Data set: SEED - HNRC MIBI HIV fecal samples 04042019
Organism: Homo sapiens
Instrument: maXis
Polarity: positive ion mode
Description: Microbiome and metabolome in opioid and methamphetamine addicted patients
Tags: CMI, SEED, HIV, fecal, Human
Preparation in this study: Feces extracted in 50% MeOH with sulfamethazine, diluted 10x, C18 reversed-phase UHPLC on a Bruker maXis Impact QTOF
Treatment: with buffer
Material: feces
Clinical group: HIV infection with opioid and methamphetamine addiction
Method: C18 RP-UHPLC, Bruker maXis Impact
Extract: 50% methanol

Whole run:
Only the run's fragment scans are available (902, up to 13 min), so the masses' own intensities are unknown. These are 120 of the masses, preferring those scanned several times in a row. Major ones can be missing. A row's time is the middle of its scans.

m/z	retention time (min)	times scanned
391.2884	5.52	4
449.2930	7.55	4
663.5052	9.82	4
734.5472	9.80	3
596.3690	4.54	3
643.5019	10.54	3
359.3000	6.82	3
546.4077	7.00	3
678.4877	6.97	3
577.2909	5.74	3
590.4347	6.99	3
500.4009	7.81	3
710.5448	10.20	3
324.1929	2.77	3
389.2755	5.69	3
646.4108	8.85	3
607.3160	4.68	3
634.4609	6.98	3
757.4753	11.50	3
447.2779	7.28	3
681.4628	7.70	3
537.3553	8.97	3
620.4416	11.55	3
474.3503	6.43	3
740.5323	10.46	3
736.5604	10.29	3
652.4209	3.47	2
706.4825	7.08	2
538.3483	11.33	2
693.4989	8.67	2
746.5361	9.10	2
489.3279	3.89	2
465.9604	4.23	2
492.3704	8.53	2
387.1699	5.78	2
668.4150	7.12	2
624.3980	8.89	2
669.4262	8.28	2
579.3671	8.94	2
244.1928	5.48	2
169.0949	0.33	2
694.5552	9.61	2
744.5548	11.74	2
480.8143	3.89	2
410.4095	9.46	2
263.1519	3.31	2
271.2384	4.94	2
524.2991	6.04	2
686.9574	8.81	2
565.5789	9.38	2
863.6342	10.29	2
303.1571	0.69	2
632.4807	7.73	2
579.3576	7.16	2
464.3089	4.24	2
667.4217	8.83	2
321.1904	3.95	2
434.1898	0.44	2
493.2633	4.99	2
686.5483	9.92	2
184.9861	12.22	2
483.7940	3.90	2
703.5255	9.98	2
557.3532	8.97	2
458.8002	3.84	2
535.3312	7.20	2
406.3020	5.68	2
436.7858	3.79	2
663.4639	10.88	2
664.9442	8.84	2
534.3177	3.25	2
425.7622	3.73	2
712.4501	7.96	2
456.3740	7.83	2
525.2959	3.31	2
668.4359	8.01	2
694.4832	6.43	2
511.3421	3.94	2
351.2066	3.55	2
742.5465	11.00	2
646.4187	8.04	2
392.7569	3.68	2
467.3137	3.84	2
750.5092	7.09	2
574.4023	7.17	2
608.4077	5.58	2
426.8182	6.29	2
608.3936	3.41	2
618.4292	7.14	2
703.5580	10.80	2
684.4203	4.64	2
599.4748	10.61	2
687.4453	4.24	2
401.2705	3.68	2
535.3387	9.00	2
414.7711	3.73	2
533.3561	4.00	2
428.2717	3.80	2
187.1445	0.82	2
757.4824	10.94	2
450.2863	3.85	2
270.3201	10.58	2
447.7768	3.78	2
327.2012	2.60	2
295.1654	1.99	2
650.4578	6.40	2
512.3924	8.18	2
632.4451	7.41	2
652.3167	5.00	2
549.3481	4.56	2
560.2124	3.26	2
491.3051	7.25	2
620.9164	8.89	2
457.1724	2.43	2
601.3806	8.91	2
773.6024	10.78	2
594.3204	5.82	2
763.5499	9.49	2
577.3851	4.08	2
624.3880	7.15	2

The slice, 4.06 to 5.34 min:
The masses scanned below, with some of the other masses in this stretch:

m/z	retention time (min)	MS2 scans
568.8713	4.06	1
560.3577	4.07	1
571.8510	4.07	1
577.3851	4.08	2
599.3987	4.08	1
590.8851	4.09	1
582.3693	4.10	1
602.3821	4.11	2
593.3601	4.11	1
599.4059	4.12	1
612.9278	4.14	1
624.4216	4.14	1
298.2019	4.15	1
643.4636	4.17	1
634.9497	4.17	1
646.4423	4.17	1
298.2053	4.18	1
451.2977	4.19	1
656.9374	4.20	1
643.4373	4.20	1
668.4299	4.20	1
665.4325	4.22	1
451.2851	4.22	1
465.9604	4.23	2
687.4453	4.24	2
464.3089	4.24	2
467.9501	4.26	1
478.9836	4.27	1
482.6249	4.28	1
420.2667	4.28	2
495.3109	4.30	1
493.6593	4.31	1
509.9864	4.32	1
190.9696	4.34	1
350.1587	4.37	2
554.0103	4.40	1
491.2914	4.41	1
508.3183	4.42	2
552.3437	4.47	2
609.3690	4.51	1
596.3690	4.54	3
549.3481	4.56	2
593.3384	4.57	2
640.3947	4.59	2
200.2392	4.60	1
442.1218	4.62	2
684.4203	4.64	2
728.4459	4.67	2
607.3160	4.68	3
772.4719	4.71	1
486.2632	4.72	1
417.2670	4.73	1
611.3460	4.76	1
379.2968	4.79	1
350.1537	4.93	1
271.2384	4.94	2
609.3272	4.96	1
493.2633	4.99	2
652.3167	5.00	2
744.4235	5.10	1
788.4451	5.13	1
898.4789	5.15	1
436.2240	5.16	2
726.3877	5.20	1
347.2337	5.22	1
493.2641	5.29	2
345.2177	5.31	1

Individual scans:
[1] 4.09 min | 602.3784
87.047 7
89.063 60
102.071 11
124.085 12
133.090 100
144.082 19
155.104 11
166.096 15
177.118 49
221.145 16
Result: Tentative composition C27H56NO13+. This scan alone may not settle the call. Some main peaks are unassigned, so the spectrum may be mixed.

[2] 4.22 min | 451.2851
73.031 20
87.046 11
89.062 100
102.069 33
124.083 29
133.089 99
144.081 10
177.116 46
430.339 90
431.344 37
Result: Tentative composition C27H40NaO4+. This ion alone may not settle the call. Some main peaks are unassigned, so the spectrum may be mixed.

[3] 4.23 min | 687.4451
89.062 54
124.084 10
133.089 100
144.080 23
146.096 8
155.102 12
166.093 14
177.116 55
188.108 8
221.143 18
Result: By mass alone: 146.096 C10H12N+, 144.080 C10H10N+. No formula scored well. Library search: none.

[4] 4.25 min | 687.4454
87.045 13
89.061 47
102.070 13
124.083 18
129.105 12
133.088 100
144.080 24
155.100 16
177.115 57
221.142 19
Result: By mass alone: 87.045 C4H7O2+. No formula scored well. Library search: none.

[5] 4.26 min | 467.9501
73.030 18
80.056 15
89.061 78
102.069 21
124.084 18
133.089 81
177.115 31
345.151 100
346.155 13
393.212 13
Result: By mass alone: 89.061 C4H9O2+, 73.030 C3H5O2+. Possible markers: 89.061 (polyethylene glycol unit). No formula scored well. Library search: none.

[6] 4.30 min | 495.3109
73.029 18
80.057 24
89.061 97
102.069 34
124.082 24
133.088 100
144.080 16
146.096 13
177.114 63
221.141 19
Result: By mass alone: 146.096 C10H12N+, 89.061 C4H9O2+, 73.029 C3H5O2+. Possible markers: 89.061 (polyethylene glycol unit). No formula scored well. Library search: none.

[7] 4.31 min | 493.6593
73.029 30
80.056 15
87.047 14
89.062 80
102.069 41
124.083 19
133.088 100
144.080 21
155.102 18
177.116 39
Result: By mass alone: 73.029 C3H5O2+. No formula scored well. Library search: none.

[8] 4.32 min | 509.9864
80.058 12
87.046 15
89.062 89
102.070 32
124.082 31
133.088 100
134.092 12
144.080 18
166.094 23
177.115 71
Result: No formula scored well. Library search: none.

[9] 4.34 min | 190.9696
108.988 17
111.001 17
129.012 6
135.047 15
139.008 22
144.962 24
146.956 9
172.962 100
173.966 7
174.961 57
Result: Reads as inorganic or metal-containing ion.

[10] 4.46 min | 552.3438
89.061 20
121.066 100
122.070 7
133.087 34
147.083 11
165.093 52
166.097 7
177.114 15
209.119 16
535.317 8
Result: By mass alone: 89.061 C4H9O2+. Possible markers: 89.061 (polyethylene glycol unit). No formula scored well. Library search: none.

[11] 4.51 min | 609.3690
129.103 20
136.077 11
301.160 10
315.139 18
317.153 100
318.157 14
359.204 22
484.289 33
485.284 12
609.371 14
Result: By mass alone: 136.077 C8H10NO+, 129.103 C6H13N2O+. No formula scored well. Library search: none.

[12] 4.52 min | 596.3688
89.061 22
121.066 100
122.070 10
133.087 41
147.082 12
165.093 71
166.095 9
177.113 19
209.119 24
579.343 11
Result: Composition C28H54NO12+; not identified further. This scan alone may not settle the call. Some main peaks are unassigned, so the spectrum may be mixed.

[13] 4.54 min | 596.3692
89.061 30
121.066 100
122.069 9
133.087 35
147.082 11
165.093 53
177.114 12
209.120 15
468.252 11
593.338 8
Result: Composition C28H54NO12+; not identified further.

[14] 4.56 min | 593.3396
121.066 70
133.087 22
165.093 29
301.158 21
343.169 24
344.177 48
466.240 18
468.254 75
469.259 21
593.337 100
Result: No formula scored well. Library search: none.

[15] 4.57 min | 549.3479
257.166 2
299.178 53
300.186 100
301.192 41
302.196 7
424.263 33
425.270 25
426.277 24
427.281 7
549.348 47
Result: Ion C32H45N4O4+, likely [M+H]+ of C32H44N4O4; structure open. This scan alone may not settle the call.
Assigned peaks:
  m/z 299.178 C23H23+
  m/z 424.263 C30H34NO+
  m/z 425.270 C27H37O4+
  m/z 549.348 precursor

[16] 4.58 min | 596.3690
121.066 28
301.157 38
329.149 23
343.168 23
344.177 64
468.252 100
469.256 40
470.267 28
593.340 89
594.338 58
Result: Composition C28H54NO12+; not identified further. This scan alone may not settle the call.

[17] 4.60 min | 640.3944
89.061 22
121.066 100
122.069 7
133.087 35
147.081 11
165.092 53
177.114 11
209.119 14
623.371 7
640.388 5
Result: [M+NH4]+ of C30H54O13, probably OCCOCCOCCOCCOCCOCCOCCOCCOCCOCCOCCOCCOc1ccccc1. Class: Phenol ethers.
Possible structures for C30H54O13 [M+NH4]+ (probability):
  OCCOCCOCCOCCOCCOCCOCCOCCOCCOCCOCCOCCOc1ccccc1 (0.74)
  other (0.26)
Assigned peaks:
  m/z 89.061 C4H9O2+ (piece *CCOCCO)
  m/z 121.066 C8H9O+ (piece *CCOc1ccccc1)
  m/z 147.081 C10H11O+
  m/z 640.388 precursor

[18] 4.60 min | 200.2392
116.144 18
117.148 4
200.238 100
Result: Tentative composition C13H30N+. Class: Organonitrogen compounds. This scan alone may not settle the call.
Assigned peaks:
  m/z 116.144 C7H18N+
  m/z 200.238 precursor

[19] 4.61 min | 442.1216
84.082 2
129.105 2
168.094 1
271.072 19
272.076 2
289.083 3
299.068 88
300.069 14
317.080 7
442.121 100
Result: [M+Na]+ of C20H19F2N3O5, probably Dolutegravir, CC1CCOC2Cn3cc(C(=O)NCc4ccc(F)cc4F)c(=O)c(O)c3C(=O)N12. Class: Pyridines and derivatives.
Possible structures for C20H19F2N3O5 [M+Na]+ (probability):
  Dolutegravir, CC1CCOC2Cn3cc(C(=O)NCc4ccc(F)cc4F)c(=O)c(O)c3C(=O)N12 (0.87)
  other (0.13)

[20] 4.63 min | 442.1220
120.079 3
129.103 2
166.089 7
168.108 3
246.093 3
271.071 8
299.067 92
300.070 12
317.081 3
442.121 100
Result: [M+Na]+ of C20H19F2N3O5, probably Dolutegravir, CC1CCOC2Cn3cc(C(=O)NCc4ccc(F)cc4F)c(=O)c(O)c3C(=O)N12. Class: Pyridines and derivatives. This scan alone may not settle the call.
Possible structures for C20H19F2N3O5 [M+Na]+ (probability):
  Dolutegravir, CC1CCOC2Cn3cc(C(=O)NCc4ccc(F)cc4F)c(=O)c(O)c3C(=O)N12 (0.80)
  other (0.20)

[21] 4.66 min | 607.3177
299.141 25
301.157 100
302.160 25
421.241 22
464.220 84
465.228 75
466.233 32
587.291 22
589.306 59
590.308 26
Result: Ion C33H43N4O7+, likely [M+H]+ of C33H42N4O7; structure open.
Assigned peaks:
  m/z 299.141 C22H19O+
  m/z 301.157 C22H21O+
  m/z 465.228 C28H33O6+
  m/z 589.306 C33H41N4O6+

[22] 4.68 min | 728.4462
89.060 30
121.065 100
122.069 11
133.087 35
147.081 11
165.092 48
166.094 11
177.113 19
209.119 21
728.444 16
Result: [M+NH4]+ of C34H62O15; best candidate, uncertain: OCCOCCOCCOCCOCCOCCOCCOCCOCCOCCOCCOCCOCCOCCOc1ccccc1.
Possible structures for C34H62O15 [M+NH4]+ (probability):
  OCCOCCOCCOCCOCCOCCOCCOCCOCCOCCOCCOCCOCCOCCOc1ccccc1 (0.61)
  other (0.39)
Assigned peaks:
  m/z 89.060 C4H9O2+
  m/z 121.065 C8H9O+
  m/z 147.081 C10H11O+
  m/z 177.113 C8H17O4+
  m/z 209.119 C12H17O3+
  m/z 728.444 precursor

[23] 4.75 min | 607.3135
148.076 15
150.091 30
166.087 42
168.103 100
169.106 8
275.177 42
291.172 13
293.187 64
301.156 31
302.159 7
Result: Ion C33H43N4O7+, likely [M+H]+ of C33H42N4O7; structure open.
Assigned peaks:
  m/z 148.076 C9H10NO+
  m/z 150.091 C9H12NO+
  m/z 166.087 C9H12NO2+
  m/z 168.103 C9H14NO2+
  m/z 301.156 C17H21N2O3+

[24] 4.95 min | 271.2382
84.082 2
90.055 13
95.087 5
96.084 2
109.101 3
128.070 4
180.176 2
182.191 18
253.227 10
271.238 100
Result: Tentative composition C15H31N2O2+.
Assigned peaks:
  m/z 90.055 C3H8NO2+
  m/z 109.101 C8H13+
  m/z 128.070 C6H10NO2+
  m/z 182.191 C12H24N+
  m/z 253.227 C15H29N2O+
  m/z 271.238 precursor

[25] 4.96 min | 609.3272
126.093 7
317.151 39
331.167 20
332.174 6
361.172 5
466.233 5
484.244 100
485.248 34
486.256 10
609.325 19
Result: Ion C33H45N4O7+, likely [M+H]+ of C33H44N4O7; structure open. This scan alone may not settle the call.
Assigned peaks:
  m/z 332.174 C21H22N3O+
  m/z 486.256 C26H36N3O6+
  m/z 609.325 precursor

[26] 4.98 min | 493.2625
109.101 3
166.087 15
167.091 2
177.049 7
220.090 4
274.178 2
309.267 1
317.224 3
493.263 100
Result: [M+H]+ of C28H36N4O2S, probably Lurasidone, O=C1C2C3CCC(C3)C2C(=O)N1CC1CCCCC1CN1CCN(c2nsc3ccccc23)CC1. Class: Diazinanes.
Possible structures for C28H36N4O2S [M+H]+ (probability):
  Lurasidone, O=C1C2C3CCC(C3)C2C(=O)N1CC1CCCCC1CN1CCN(c2nsc3ccccc23)CC1 (0.89)
  O=C1NC(OCC2CCCCC2CN2CCN(c3nsc4ccccc34)CC2)=C2C3CCC(C3)C12 (0.03)
  other (0.08)
Assigned peaks:
  m/z 109.101 C8H13+
  m/z 166.087 C9H12NO2+ (piece *N1C(=O)C2C3CCC(C3)C2C1=O)
  m/z 177.049 C9H9N2S+
  m/z 220.090 C11H14N3S+ (piece *N1CCN(c2nsc3ccccc23)CC1)
  m/z 493.263 precursor

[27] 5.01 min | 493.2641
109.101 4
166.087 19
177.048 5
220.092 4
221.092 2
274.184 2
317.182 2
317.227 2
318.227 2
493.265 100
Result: [M+H]+ of C28H36N4O2S, probably Lurasidone, O=C1C2C3CCC(C3)C2C(=O)N1CC1CCCCC1CN1CCN(c2nsc3ccccc23)CC1. Class: Diazinanes.
Possible structures for C28H36N4O2S [M+H]+ (probability):
  Lurasidone, O=C1C2C3CCC(C3)C2C(=O)N1CC1CCCCC1CN1CCN(c2nsc3ccccc23)CC1 (0.88)
  O=C1NC(OCC2CCCCC2CN2CCN(c3nsc4ccccc34)CC2)=C2C3CCC(C3)C12 (0.03)
  other (0.09)
Assigned peaks:
  m/z 109.101 C8H13+
  m/z 166.087 C9H12NO2+ (piece *N1C(=O)C2C3CCC(C3)C2C1=O)
  m/z 177.048 C9H9N2S+
  m/z 274.184 C14H28NO2S+
  m/z 317.182 C17H25N4S+
  m/z 318.227 C20H32NS+
  m/z 493.265 precursor

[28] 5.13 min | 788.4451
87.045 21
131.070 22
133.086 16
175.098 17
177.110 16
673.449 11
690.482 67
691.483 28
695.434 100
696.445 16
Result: By mass alone: 87.045 C4H7O2+. No formula scored well. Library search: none.

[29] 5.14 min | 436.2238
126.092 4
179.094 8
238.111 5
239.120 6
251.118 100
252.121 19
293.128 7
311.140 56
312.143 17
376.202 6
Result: Tentative composition C25H30N3O4+.
Assigned peaks:
  m/z 239.120 C15H15N2O+
  m/z 251.118 C16H15N2O+
  m/z 293.128 C18H17N2O2+
  m/z 376.202 C23H26N3O2+

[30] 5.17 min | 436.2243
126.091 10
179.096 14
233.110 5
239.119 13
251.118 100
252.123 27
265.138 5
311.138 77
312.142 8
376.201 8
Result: Tentative composition C25H30N3O4+.
Assigned peaks:
  m/z 126.091 C7H12NO+
  m/z 239.119 C15H15N2O+
  m/z 251.118 C16H15N2O+
  m/z 311.138 C18H19N2O3+
  m/z 376.201 C23H26N3O2+

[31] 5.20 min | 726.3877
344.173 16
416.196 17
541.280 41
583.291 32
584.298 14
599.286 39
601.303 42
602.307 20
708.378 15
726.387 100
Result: Precursor loses H2O to 708.378. Candidate ion formulas, none certain: C40H56NO11+ 0.42. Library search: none.

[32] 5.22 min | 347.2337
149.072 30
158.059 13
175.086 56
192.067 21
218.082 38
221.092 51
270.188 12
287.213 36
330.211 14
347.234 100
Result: Ion C20H31N2O3+, likely [M+H]+ of C20H30N2O3; structure open.
Assigned peaks:
  m/z 149.072 C8H9N2O+
  m/z 158.059 C10H8NO+
  m/z 175.086 C10H11N2O+
  m/z 192.067 C10H10NO3+
  m/z 218.082 C12H12NO3+
  m/z 221.092 C11H13N2O3+
  m/z 287.213 C18H27N2O+
  m/z 347.234 precursor

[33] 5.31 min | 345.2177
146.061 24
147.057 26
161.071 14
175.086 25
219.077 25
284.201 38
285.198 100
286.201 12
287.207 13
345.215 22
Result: Ion C20H29N2O3+, likely [M+H]+ of C20H28N2O3; structure open.
Assigned peaks:
  m/z 146.061 C9H8NO+
  m/z 161.071 C9H9N2O+
  m/z 175.086 C10H11N2O+
  m/z 219.077 C11H11N2O3+
  m/z 284.201 C19H26NO+
  m/z 285.198 C18H25N2O+
  m/z 345.215 precursor

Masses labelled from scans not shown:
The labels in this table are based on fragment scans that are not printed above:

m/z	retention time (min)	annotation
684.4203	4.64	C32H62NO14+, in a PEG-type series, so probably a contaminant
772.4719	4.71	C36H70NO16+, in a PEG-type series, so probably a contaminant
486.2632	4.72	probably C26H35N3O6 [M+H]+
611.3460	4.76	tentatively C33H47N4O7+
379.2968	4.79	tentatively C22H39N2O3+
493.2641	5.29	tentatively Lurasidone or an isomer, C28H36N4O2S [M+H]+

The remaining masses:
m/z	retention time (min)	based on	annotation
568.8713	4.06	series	probably a PEG-type polymer or detergent, in a series with steps of C2H4O
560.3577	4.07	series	probably a PEG-type polymer or detergent, in a series with steps of C2H4O
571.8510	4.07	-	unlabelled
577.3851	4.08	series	probably a PEG-type polymer or detergent, in a series with steps of C2H4O
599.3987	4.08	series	probably a PEG-type polymer or detergent, in a series with steps of C2H4O
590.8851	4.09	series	probably a PEG-type polymer or detergent, in a series with steps of C2H4O
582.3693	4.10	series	probably a PEG-type polymer or detergent, in a series with steps of C2H4O
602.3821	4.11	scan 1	tentatively C27H56NO13+ (the spectrum may be mixed)
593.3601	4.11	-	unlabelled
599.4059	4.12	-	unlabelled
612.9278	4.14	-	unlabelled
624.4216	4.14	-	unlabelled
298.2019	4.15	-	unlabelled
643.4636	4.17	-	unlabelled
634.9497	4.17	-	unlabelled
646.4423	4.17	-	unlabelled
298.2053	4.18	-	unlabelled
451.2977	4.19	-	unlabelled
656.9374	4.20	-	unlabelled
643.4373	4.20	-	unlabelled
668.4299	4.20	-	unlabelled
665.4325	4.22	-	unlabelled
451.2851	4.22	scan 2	tentatively C27H40NaO4+ (the spectrum may be mixed)
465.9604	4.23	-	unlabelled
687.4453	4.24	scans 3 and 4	unlabelled
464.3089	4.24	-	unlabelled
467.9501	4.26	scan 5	unlabelled
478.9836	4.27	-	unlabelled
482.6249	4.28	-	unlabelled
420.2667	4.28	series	probably a PEG-type polymer or detergent, in a series with steps of C2H4O
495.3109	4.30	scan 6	unlabelled
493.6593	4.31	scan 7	unlabelled
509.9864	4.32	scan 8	unlabelled
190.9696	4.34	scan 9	probably an inorganic or metal-containing ion
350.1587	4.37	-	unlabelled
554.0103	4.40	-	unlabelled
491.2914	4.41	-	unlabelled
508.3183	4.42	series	probably a PEG-type polymer or detergent, in a series with steps of C2H4O
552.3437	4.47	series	probably a PEG-type polymer or detergent, in a series with steps of C2H4O
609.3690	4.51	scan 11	unlabelled
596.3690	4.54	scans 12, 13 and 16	probably C28H54NO12+ (the spectrum may be mixed), in a PEG-type series, so probably a contaminant
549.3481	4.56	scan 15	probably C32H44N4O4 [M+H]+
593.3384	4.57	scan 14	unlabelled
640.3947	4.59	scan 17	likely OCCOCCOCCOCCOCCOCCOCCOCCOCCOCCOCCOCCOc1ccccc1, C30H54O13 [M+NH4]+, usually a lab contaminant
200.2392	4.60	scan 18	tentatively C13H30N+
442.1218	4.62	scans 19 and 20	likely Dolutegravir, C20H19F2N3O5 [M+Na]+
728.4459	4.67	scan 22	tentatively OCCOCCOCCOCCOCCOCCOCCOCCOCCOCCOCCOCCOCCOCCOc1ccccc1, C34H62O15 [M+NH4]+, usually a lab contaminant
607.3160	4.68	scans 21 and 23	probably C33H42N4O7 [M+H]+
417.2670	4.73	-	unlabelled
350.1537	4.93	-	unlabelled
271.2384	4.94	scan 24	tentatively C15H31N2O2+
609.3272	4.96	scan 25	probably C33H44N4O7 [M+H]+
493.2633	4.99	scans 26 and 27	likely Lurasidone, C28H36N4O2S [M+H]+
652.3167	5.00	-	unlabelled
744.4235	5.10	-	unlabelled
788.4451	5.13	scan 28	unlabelled
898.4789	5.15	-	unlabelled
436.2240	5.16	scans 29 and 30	tentatively C25H30N3O4+
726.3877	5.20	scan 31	unlabelled
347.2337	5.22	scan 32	probably C20H30N2O3 [M+H]+
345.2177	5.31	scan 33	probably C20H28N2O3 [M+H]+